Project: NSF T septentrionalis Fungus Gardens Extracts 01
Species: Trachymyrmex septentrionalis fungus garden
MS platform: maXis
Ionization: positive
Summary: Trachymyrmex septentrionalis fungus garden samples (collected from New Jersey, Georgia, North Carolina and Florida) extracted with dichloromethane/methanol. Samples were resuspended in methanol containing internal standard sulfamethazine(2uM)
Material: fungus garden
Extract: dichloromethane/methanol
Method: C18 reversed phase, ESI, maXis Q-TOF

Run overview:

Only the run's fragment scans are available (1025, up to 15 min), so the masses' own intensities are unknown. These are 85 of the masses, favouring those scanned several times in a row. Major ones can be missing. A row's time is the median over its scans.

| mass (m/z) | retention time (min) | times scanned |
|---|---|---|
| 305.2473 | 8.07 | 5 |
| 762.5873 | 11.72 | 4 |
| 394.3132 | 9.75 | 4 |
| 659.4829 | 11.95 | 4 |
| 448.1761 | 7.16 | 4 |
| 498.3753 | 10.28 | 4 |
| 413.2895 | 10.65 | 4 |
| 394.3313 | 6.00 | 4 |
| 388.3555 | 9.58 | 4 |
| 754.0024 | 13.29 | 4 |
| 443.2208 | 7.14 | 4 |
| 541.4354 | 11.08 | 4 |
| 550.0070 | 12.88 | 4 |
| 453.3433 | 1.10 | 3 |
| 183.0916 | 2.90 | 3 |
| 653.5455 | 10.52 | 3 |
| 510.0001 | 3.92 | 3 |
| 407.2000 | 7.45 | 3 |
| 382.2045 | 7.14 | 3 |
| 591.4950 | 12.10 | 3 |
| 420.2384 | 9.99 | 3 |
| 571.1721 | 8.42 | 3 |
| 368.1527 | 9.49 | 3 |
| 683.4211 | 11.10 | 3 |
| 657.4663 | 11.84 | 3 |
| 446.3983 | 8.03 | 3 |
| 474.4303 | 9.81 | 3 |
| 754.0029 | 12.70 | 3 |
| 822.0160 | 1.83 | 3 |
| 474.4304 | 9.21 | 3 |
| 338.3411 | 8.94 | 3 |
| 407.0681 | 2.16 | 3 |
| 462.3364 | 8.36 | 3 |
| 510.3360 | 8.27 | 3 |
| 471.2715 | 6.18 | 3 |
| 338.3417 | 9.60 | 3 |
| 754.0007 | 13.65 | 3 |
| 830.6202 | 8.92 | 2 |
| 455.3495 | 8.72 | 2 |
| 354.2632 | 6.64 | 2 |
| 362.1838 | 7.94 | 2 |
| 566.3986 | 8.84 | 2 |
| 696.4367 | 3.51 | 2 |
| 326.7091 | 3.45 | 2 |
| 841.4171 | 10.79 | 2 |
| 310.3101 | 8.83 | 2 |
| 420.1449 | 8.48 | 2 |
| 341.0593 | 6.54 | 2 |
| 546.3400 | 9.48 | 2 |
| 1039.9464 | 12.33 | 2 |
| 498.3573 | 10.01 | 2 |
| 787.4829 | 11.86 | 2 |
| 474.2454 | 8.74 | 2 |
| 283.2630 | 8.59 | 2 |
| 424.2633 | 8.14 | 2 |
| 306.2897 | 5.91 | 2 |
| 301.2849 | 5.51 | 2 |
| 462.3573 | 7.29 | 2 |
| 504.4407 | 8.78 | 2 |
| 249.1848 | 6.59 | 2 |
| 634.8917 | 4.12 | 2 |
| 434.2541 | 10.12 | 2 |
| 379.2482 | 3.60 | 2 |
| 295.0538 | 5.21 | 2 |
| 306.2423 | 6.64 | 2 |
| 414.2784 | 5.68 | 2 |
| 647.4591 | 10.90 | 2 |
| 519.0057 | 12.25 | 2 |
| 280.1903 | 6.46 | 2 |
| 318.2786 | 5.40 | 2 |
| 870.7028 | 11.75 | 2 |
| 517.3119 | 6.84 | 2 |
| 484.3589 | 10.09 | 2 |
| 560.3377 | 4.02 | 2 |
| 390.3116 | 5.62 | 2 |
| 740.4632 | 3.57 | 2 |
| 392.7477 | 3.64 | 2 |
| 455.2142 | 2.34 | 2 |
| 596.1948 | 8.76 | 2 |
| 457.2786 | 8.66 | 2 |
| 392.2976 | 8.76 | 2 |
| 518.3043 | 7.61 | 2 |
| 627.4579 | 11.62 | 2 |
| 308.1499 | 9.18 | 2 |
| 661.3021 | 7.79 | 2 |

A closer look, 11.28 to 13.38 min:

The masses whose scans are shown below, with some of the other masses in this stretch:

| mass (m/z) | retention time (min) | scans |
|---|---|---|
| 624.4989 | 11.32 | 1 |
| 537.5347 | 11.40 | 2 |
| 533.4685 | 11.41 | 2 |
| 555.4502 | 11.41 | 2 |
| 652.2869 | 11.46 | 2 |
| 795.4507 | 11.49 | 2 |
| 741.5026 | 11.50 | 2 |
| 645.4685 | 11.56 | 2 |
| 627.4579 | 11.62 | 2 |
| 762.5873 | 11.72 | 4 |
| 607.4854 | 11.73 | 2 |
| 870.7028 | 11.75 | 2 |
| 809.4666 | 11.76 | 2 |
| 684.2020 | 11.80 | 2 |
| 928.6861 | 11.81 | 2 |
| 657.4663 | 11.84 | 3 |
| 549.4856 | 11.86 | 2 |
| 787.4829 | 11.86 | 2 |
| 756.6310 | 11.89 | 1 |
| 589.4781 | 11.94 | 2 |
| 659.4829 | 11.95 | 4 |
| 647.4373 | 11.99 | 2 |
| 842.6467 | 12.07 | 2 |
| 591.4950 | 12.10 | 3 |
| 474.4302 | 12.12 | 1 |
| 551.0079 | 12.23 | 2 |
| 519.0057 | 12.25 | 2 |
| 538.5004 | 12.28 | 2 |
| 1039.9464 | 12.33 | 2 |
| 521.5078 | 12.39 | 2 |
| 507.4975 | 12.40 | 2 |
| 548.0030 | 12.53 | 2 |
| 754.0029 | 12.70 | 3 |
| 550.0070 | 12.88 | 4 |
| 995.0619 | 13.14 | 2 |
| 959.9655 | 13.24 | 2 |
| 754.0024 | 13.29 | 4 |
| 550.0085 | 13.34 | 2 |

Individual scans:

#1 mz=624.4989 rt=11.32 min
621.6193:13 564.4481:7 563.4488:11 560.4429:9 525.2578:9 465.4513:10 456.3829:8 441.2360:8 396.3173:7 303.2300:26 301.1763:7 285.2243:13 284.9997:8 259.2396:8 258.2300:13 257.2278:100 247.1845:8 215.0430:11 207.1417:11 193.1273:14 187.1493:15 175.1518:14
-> Ion formula probably C40H66NO4+. A better scan would help confirm this.

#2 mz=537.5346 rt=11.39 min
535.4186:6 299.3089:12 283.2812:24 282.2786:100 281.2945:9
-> Ion C34H69N2O2+, likely [M+H]+ of C34H68N2O2; structure open. A better scan would help confirm this. (p = 0.93).
Fragment ions: 281.2945 = C18H37N2+; 282.2786 = C18H36NO+
Ranked candidates for C34H68N2O2 [M+H]+: N-[2-(hexadecanoylamino)ethyl]hexadecanamide, CCCCCCCCCCCCCCCC(=O)NCCNC(=O)CCCCCCCCCCCCCCC (45%); other (55%)

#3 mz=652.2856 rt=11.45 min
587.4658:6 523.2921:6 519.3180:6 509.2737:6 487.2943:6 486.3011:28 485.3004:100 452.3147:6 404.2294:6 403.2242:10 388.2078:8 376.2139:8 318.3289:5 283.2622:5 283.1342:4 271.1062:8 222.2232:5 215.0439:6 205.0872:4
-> Tentative formulas, best first: C30H48NNaO11P+ 0.08. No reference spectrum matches.

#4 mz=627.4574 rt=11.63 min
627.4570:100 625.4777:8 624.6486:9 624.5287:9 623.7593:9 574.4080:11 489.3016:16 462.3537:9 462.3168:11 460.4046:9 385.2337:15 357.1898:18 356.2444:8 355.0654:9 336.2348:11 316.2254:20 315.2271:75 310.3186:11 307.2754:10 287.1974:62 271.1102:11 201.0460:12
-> Tentative formulas, best first: C34H63N2O8+ 0.28. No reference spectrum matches.

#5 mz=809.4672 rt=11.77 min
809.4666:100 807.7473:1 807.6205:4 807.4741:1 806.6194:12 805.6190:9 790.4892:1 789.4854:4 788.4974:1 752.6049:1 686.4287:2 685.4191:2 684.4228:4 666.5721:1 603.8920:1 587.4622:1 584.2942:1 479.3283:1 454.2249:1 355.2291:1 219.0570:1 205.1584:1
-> Ion formula probably C41H70NaO14+. A better scan would help confirm this.

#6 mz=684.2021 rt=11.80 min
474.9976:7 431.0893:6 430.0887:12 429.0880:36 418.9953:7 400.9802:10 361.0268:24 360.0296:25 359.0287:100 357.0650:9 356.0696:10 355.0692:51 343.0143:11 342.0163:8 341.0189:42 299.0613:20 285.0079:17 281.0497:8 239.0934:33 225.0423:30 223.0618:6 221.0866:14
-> Likely siloxane background ion. (p = 0.95)

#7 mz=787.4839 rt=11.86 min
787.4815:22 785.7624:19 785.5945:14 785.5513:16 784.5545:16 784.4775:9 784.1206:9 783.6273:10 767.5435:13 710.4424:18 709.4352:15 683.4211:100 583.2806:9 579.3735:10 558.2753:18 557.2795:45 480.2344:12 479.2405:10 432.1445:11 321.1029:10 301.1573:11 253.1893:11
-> Ion formula probably C41H71O14+. This ion alone may not settle the call. (p = 0.54).
Fragment ions: 301.1573 = C22H21O+; 321.1029 = C9H21O12+; 480.2344 = C25H36O9+•; 557.2795 = C24H45O14+; 579.3735 = C29H55O11+; 683.4211 = C33H63O14+; 709.4352 = C35H65O14+ (C6H6 lost); 787.4815 = C41H71O14+ (precursor)

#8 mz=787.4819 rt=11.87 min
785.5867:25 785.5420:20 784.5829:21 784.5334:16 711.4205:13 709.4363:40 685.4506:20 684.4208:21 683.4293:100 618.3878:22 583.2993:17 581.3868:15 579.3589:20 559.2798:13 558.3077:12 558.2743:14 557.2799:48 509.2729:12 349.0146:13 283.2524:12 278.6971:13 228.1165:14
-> Ion formula probably C41H71O14+. This ion alone may not settle the call.

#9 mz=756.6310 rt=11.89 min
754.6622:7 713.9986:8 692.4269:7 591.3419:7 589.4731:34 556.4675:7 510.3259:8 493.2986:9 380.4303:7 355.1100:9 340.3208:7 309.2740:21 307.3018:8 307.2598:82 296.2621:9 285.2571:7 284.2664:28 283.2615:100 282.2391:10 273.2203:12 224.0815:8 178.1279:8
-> Ion formula probably C44H86NO8+. A better scan would help confirm this.

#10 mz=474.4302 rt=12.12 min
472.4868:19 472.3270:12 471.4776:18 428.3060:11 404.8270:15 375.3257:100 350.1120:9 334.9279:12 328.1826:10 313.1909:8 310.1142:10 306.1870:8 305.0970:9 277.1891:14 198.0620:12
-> Ion formula probably C31H56NO2+. Some main peaks are unassigned, so the spectrum may be mixed.

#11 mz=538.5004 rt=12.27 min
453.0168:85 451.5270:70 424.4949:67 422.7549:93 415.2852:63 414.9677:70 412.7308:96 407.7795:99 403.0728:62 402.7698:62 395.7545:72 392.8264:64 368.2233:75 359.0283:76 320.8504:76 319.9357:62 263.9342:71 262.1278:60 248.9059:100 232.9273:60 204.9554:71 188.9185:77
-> Likely inorganic or metal-containing ion. (p = 0.65)

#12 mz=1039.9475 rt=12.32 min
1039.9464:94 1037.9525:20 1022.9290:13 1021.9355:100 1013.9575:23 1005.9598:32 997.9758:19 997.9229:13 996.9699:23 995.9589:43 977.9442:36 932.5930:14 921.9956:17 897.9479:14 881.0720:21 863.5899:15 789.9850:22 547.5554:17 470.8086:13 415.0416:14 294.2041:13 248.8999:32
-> Neutral losses: H2O to 1021.9355, H2S to 1005.9598, CO2 to 995.9589. Formula: undetermined. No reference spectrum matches.

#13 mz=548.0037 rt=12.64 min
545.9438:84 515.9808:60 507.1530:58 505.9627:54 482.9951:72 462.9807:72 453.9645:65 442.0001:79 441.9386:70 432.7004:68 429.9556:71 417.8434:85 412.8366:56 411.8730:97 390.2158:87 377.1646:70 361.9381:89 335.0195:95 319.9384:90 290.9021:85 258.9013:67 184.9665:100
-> Likely inorganic or metal-containing ion. (p = 0.65)

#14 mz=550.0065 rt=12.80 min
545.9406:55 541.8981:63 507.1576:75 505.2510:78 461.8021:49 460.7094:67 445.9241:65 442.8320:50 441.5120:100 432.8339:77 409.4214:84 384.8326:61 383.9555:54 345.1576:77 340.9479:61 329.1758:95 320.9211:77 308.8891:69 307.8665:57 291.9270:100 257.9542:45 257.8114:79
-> Likely inorganic or metal-containing ion. (p = 0.65)

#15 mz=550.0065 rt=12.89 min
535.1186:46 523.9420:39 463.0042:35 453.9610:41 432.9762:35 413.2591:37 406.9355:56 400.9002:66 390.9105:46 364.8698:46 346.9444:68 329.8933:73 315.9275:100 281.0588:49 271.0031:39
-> Likely inorganic or metal-containing ion. (p = 0.65)

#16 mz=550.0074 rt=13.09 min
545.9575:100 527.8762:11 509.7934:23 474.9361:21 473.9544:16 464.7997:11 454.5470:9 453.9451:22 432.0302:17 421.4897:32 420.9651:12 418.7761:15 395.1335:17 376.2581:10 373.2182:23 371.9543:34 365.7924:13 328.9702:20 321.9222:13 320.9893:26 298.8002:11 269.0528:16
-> Likely inorganic or metal-containing ion. (p = 0.65)

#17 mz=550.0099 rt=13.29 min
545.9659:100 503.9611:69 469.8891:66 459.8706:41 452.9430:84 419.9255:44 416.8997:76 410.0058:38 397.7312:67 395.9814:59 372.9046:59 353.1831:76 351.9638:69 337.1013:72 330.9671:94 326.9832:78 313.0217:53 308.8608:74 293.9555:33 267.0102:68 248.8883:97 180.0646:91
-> Likely inorganic or metal-containing ion. (p = 0.65)

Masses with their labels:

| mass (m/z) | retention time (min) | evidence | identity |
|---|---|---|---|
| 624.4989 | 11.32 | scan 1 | tentatively C40H66NO4+ |
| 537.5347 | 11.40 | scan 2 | probably C34H68N2O2 [M+H]+ |
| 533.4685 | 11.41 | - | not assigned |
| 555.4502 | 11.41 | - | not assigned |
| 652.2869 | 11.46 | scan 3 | not assigned |
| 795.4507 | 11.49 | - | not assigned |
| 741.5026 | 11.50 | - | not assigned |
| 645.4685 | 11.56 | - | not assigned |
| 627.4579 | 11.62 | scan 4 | not assigned |
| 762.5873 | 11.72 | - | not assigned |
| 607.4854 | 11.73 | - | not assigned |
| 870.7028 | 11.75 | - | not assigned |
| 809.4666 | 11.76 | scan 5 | tentatively C41H70NaO14+ |
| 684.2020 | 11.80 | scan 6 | probably a siloxane background ion |
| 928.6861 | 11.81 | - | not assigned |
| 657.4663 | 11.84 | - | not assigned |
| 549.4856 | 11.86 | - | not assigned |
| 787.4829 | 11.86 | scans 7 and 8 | tentatively C41H71O14+ |
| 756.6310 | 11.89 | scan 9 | tentatively C44H86NO8+ |
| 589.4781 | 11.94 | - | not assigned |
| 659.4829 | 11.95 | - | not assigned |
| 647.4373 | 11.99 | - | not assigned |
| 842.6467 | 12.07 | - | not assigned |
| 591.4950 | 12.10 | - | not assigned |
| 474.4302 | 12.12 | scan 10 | tentatively C31H56NO2+ (the spectrum may be mixed) |
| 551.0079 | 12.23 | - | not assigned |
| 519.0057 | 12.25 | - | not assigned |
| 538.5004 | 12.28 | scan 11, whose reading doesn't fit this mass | not assigned |
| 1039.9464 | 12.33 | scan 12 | not assigned |
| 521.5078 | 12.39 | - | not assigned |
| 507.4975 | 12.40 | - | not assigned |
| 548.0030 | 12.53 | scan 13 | probably an inorganic or metal-containing ion |
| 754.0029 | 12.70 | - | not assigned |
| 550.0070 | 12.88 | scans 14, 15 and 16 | probably an inorganic or metal-containing ion |
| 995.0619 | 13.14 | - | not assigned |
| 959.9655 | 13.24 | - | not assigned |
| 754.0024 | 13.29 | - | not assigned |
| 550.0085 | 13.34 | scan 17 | probably an inorganic or metal-containing ion |